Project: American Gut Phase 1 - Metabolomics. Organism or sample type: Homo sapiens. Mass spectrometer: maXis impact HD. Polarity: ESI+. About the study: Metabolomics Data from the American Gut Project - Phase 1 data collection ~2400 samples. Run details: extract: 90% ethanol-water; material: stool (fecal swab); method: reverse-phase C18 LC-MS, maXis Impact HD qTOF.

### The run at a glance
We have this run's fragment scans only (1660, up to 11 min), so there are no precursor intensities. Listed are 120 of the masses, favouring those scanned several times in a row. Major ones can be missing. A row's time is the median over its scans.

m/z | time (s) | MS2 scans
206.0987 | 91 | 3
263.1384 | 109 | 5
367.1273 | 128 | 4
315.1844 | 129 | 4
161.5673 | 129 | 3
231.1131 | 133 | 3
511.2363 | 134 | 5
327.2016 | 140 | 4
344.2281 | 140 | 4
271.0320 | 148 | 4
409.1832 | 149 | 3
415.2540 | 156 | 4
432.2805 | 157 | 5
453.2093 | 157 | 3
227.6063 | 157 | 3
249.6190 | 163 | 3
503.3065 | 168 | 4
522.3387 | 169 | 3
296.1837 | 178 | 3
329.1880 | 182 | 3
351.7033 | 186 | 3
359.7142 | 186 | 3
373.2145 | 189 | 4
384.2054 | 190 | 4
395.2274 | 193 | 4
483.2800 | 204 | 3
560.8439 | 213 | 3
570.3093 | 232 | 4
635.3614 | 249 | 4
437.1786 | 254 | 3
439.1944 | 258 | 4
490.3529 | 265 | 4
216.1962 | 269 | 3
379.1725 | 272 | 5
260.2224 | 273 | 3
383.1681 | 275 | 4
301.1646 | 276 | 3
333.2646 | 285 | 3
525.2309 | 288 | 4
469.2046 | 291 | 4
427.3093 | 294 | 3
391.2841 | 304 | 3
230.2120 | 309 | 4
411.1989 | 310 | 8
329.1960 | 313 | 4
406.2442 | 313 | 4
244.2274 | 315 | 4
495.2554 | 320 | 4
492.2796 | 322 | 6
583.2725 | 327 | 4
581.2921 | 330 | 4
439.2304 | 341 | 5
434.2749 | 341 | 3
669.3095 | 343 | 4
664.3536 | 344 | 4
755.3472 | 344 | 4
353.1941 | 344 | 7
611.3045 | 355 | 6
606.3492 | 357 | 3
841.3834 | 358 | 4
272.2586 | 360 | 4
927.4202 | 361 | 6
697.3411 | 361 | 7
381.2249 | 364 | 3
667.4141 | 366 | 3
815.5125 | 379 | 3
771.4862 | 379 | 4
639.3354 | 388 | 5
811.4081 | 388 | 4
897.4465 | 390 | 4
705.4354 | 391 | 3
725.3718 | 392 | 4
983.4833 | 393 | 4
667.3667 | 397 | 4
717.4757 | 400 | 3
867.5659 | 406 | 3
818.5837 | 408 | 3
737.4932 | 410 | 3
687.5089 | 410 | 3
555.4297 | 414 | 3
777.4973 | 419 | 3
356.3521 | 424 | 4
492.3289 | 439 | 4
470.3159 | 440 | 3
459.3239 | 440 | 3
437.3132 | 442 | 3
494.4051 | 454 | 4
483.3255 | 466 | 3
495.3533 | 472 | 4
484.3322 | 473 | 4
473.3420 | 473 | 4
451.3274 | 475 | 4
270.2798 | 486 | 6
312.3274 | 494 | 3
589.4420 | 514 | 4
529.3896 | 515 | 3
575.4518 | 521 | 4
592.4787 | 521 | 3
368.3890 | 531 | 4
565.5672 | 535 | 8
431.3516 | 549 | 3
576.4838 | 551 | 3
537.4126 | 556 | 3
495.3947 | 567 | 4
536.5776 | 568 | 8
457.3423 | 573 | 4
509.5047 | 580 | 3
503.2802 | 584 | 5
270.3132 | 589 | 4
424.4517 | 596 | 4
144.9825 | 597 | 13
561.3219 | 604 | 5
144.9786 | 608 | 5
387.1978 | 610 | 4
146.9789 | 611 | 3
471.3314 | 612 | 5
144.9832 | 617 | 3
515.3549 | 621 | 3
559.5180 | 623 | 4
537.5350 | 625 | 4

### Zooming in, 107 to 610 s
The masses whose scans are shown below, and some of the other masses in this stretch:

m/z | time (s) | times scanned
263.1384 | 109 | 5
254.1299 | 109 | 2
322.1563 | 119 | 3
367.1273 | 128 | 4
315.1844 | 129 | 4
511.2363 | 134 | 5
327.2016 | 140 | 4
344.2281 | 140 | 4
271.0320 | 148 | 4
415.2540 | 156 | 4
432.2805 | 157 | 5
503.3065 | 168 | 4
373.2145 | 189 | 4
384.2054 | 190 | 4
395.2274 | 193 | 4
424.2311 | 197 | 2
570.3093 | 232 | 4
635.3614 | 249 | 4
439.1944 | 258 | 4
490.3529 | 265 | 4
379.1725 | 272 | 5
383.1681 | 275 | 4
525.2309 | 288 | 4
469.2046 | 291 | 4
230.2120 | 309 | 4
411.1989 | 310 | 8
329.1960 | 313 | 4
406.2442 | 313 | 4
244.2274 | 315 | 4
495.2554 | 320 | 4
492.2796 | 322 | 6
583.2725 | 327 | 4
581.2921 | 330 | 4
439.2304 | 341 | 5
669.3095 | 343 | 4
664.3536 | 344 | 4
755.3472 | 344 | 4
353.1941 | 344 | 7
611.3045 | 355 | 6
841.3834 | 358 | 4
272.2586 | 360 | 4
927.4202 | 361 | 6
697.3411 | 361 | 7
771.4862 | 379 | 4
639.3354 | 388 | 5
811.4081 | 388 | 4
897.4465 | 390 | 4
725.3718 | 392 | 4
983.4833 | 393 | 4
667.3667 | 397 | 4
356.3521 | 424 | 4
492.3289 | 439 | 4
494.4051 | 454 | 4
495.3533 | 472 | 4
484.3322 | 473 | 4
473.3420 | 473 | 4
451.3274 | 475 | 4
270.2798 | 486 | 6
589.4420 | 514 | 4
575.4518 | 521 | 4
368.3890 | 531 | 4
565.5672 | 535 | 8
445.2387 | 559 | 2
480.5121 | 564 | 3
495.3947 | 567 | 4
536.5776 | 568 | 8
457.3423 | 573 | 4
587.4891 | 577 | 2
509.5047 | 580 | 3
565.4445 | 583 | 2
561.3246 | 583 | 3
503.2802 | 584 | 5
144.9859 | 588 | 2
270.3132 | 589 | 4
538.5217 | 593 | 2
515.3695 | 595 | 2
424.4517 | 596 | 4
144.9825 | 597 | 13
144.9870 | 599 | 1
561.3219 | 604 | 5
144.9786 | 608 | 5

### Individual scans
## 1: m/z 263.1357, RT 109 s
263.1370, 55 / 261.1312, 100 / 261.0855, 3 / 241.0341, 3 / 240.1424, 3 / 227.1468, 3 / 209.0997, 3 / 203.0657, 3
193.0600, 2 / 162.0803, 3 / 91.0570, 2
Best ion formula, uncertain: C12H20N2NaO3+. Another ion of the same compound would help confirm this.

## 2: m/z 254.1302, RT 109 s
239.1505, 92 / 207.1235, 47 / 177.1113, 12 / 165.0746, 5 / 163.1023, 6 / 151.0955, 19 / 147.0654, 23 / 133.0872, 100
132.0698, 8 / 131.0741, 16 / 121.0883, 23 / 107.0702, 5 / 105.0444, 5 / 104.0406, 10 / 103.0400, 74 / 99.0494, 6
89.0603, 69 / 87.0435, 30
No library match. No confident formula.

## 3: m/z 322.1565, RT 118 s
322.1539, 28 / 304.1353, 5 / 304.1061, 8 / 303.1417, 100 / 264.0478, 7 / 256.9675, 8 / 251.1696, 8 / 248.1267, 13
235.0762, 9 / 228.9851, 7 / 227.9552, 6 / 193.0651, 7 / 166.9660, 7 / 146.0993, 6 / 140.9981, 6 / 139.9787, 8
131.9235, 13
Best ion formula, uncertain: C19H20N3O2+. This scan alone may not settle the call.

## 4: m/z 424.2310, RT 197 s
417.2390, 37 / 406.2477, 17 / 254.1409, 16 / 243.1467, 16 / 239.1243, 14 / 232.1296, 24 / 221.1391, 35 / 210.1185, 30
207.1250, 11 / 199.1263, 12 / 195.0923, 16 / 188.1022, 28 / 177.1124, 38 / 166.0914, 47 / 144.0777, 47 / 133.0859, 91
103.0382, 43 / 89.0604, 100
Best ion formula, uncertain: C22H34NO7+. This scan alone may not settle the call. Estimated probability 0.75.
Peak formulas, by exact mass:
- 89.0604 C4H9O2+
- 103.0382 C4H7O3+
- 177.1124 C8H17O4+
- 207.1250 C12H17NO2+•
- 221.1391 C10H21O5+

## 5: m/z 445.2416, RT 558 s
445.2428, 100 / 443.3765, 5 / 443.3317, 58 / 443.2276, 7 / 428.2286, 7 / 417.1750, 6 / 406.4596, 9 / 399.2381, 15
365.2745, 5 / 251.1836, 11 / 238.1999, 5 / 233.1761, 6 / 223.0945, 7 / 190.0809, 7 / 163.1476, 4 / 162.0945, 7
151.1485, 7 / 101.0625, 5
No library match. No confident formula. Fragments with one fitting formula: 163.1476 C12H19+, 151.1485 C11H19+.

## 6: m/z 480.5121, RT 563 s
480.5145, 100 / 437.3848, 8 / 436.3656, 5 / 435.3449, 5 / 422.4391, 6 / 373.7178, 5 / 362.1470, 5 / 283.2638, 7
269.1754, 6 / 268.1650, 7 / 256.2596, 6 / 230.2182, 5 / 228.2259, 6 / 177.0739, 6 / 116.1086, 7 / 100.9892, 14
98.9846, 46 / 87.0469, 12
Best ion formula, uncertain: C32H66NO+. This scan alone may not settle the call.

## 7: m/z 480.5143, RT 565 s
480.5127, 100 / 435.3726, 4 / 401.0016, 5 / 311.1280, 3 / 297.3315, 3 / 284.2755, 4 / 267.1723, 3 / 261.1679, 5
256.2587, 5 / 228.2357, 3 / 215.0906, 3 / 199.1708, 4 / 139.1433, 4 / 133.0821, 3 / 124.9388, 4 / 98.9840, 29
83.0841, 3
Best ion formula, uncertain: C32H66NO+. This scan alone may not settle the call.

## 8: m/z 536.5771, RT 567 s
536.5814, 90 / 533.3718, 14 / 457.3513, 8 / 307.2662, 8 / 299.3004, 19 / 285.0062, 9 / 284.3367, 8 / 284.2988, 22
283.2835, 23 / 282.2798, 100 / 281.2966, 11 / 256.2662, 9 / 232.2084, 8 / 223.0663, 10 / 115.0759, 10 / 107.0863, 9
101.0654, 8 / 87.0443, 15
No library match. No confident formula. Fragments with one fitting formula: 115.0759 C6H11O2+, 107.0863 C8H11+, 87.0443 C4H7O2+.

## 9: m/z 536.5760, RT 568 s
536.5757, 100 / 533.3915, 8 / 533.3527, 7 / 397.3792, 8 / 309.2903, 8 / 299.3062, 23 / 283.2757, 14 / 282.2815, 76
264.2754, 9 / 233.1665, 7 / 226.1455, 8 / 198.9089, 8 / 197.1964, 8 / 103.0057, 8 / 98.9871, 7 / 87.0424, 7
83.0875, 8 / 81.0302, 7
Best ion formula, uncertain: C36H74NO+. This scan alone may not settle the call.

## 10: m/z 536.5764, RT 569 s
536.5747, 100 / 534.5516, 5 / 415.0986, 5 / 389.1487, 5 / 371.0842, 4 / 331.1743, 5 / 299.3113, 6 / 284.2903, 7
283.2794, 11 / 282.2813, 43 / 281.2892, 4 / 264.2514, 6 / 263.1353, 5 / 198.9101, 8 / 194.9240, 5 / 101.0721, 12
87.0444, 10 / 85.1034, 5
Best ion formula, uncertain: C36H74NO+. This scan alone may not settle the call.

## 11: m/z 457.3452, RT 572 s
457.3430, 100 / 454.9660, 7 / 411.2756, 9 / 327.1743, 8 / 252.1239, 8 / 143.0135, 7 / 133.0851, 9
Best ion formula, uncertain: C28H45N2O3+. This scan alone may not settle the call. Estimated probability 0.70.
Peak formulas, by exact mass:
- 411.2756 C26H37NO3+•
- 457.3430 C28H45N2O3+ precursor

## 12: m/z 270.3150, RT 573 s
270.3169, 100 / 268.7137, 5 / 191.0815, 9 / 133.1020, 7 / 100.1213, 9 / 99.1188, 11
The ion is C18H40N+.

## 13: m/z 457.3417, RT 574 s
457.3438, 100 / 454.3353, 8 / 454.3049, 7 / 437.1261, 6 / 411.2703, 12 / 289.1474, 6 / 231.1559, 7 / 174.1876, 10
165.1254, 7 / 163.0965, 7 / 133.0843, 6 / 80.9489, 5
Best ion formula, uncertain: C28H45N2O3+. This scan alone may not settle the call.

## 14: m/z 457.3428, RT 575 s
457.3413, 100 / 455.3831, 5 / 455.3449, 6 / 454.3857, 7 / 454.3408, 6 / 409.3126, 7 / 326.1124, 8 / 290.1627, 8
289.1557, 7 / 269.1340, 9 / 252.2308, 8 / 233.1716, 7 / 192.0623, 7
Best ion formula, uncertain: C28H45N2O3+. This scan alone may not settle the call.

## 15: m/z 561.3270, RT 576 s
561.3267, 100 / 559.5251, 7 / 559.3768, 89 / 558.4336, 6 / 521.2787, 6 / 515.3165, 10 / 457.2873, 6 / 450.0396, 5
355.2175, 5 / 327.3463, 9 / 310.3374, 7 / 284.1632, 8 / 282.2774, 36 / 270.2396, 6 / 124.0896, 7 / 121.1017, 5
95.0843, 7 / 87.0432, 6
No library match. No confident formula. Fragments with one fitting formula: 121.1017 C9H13+, 87.0432 C4H7O2+.

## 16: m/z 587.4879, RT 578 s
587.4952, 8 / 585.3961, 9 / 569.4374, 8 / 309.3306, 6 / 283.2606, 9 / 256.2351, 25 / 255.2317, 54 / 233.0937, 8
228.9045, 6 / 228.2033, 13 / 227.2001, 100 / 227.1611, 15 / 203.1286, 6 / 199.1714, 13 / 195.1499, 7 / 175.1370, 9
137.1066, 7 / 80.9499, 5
Best ion formula, uncertain: C34H67O7+. This scan alone may not settle the call. Estimated probability 0.84.
Peak formulas, by exact mass:
- 203.1286 C10H19O4+
- 227.2001 C14H27O2+
- 255.2317 C16H31O2+

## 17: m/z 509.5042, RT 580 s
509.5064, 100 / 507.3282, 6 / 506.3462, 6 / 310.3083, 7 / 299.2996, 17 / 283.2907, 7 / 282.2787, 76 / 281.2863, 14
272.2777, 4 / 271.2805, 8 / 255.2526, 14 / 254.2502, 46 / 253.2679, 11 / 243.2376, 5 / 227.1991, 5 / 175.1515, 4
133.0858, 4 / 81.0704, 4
Best ion formula, uncertain: C32H65N2O2+.

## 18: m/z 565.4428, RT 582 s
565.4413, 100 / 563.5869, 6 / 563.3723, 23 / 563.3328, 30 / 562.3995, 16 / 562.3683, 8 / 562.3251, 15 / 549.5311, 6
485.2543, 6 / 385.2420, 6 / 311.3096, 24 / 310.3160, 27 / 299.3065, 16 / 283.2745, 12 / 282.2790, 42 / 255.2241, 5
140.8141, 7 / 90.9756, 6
Best ion formula, uncertain: C32H62NaO6+. Another ion of the same compound would help confirm this. Some main peaks are unassigned, so the spectrum may be mixed.

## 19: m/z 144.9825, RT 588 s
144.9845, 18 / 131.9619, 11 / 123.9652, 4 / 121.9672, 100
Reads as inorganic or metal-containing ion. Estimated probability 0.80.

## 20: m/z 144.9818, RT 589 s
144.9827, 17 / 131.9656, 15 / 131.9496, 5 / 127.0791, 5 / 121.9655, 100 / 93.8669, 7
Best ion formula, uncertain: C2H7ClO3P+. Some main peaks are unassigned, so the spectrum may be mixed.

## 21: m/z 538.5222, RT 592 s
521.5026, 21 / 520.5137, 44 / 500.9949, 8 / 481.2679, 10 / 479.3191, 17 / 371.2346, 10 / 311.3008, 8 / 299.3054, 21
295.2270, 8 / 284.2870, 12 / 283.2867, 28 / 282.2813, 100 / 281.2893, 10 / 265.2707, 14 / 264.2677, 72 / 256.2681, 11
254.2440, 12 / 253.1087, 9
Best ion formula, uncertain: C34H68NO3+.

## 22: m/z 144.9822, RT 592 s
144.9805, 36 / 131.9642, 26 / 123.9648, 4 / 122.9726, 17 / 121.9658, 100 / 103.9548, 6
Reads as inorganic or metal-containing ion. Estimated probability 0.80.

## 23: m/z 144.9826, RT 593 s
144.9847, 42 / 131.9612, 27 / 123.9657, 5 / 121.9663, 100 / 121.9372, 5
Reads as inorganic or metal-containing ion. Estimated probability 0.80.

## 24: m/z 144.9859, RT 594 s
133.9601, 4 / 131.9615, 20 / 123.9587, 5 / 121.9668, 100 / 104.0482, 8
Best ion formula, uncertain: C5H2N2NaS+. Some main peaks are unassigned, so the spectrum may be mixed.

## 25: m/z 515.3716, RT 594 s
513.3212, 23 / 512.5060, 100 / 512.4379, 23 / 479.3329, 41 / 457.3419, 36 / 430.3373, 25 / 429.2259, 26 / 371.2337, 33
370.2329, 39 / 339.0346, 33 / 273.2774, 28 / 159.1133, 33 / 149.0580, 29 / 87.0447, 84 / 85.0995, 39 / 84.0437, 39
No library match. No confident formula. Fragments with one fitting formula: 87.0447 C4H7O2+, 84.0437 C4H6NO+. Often a marker: 84.0437 (glutamate or glutamine fragment); isomers are possible.

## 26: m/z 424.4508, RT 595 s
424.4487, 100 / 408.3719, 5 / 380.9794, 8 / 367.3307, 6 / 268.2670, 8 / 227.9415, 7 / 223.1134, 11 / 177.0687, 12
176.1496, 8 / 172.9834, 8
Best ion formula, uncertain: C28H58NO+. This scan alone may not settle the call.

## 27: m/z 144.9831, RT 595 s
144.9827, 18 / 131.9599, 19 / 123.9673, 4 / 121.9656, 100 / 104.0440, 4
Best ion formula, uncertain: C5H2N2NaS+. This scan alone may not settle the call. Some main peaks are unassigned, so the spectrum may be mixed.

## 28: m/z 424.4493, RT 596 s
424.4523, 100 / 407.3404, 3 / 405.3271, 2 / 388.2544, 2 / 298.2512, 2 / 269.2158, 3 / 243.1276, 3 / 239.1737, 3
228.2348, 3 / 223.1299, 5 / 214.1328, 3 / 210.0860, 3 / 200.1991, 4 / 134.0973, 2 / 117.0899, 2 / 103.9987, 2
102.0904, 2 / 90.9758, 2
Best ion formula, uncertain: C28H58NO+. This scan alone may not settle the call.

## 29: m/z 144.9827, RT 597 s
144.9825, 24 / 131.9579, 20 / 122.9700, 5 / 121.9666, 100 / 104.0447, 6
Best ion formula, uncertain: C5H2N2NaS+. This scan alone may not settle the call. Some main peaks are unassigned, so the spectrum may be mixed.

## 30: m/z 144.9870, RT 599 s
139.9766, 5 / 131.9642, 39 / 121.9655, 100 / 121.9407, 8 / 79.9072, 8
Reads as inorganic or metal-containing ion. This scan alone may not settle the call. Estimated probability 0.59.

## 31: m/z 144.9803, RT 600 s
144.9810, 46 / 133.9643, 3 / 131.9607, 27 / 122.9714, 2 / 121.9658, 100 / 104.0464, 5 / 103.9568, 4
Reads as inorganic or metal-containing ion. Estimated probability 0.80.

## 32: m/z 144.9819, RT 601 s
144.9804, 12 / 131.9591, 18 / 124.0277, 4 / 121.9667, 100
Best ion formula, uncertain: C2H7ClO3P+. Some main peaks are unassigned, so the spectrum may be mixed.

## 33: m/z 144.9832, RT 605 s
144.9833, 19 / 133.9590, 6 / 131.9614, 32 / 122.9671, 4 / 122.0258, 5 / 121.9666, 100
Best ion formula, uncertain: C5H2N2NaS+. Some main peaks are unassigned, so the spectrum may be mixed.

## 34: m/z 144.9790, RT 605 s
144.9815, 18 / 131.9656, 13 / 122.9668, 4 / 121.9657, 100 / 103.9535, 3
Reads as inorganic or metal-containing ion. This scan alone may not settle the call. Estimated probability 0.63.

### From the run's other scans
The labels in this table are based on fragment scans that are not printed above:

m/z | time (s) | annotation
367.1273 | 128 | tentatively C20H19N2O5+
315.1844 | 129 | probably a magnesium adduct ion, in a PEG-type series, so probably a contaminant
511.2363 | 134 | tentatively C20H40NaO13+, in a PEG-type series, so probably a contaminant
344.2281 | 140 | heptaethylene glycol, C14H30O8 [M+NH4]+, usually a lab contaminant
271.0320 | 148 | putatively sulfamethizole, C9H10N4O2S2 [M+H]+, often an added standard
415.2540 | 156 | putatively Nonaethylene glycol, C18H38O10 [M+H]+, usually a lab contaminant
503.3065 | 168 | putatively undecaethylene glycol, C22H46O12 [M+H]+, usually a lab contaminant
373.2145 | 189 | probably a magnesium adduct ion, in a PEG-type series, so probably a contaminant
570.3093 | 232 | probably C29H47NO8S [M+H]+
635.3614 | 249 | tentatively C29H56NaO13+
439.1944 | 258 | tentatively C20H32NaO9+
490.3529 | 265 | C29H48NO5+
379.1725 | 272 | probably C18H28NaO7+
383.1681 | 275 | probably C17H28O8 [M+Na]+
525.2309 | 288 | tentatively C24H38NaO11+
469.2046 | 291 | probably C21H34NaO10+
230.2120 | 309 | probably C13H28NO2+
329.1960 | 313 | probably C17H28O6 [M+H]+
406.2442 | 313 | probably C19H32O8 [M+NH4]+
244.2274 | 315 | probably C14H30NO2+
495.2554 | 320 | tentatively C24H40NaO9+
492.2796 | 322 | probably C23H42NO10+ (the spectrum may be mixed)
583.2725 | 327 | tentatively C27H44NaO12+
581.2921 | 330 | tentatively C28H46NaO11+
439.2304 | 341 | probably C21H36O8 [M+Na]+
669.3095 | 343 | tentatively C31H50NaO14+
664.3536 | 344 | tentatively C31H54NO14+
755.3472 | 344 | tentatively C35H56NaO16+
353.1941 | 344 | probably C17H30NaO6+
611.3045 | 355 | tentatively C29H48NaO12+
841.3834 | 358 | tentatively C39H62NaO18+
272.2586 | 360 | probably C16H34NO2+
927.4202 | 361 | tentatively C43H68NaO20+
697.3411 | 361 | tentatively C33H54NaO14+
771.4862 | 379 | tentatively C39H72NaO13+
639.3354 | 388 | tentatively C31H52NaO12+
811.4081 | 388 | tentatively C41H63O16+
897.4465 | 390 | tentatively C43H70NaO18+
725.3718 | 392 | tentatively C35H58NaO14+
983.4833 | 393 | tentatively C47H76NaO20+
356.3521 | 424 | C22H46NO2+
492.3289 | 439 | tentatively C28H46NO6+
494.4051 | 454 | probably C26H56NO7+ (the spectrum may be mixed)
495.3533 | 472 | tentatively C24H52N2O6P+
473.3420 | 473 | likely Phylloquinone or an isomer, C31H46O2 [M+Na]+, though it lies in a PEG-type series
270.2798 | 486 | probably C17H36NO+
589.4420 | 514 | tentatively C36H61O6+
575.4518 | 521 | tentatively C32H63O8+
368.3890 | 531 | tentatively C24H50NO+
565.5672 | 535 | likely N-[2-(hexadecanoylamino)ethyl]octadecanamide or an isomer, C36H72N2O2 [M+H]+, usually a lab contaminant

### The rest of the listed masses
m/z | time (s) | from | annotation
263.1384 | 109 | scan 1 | tentatively C12H20N2NaO3+
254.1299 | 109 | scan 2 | unknown
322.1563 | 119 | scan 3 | tentatively C19H20N3O2+
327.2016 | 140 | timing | probably [M+H]+ of the molecule that gives 344.2281 (heptaethylene glycol), usually a lab contaminant
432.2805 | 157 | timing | probably [M+NH4]+ of the molecule that gives 415.2540 (putatively Nonaethylene glycol), usually a lab contaminant
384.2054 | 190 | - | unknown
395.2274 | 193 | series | likely a PEG-type polymer or detergent, in a series with steps of C2H4O
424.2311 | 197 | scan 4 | tentatively C22H34NO7+, in a PEG-type series, so probably a contaminant
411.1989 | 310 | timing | probably [M+Na]+ of the molecule that gives 406.2442 (C19H32O8)
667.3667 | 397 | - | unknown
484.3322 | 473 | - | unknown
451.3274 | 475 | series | likely a PEG-type polymer or detergent, in a series with steps of C2H4O
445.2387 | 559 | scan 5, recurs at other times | unknown (perhaps background, or a peak's tail)
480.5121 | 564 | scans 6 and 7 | tentatively C32H66NO+
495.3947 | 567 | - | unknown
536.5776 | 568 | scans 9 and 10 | tentatively C36H74NO+
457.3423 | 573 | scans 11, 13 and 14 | tentatively C28H45N2O3+
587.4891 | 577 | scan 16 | tentatively C34H67O7+
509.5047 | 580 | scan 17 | tentatively C32H65N2O2+
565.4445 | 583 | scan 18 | tentatively C32H62NaO6+ (the spectrum may be mixed)
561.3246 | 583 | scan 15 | unknown
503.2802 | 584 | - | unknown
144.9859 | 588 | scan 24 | tentatively C5H2N2NaS+ (the spectrum may be mixed)
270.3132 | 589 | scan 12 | probably C18H40N+
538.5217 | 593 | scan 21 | tentatively C34H68NO3+
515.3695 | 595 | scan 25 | unknown
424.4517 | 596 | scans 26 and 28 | tentatively C28H58NO+
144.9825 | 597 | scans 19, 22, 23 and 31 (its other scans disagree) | probably an inorganic or metal-containing ion
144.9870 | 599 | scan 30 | probably an inorganic or metal-containing ion
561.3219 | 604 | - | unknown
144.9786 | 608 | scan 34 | probably an inorganic or metal-containing ion

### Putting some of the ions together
- At 140 s, 2 masses probably come from one molecule, heptaethylene glycol (C14H30O8), usually a lab contaminant: 344.2281 [M+NH4]+ and 327.2016 [M+H]+.
- At 156 s, 2 masses probably come from one molecule, putatively Nonaethylene glycol (C18H38O10), usually a lab contaminant: 415.2540 [M+H]+ and 432.2805 [M+NH4]+.
- At 313 s, 2 masses probably come from one molecule, C19H32O8: 406.2442 [M+NH4]+ and 411.1989 [M+Na]+.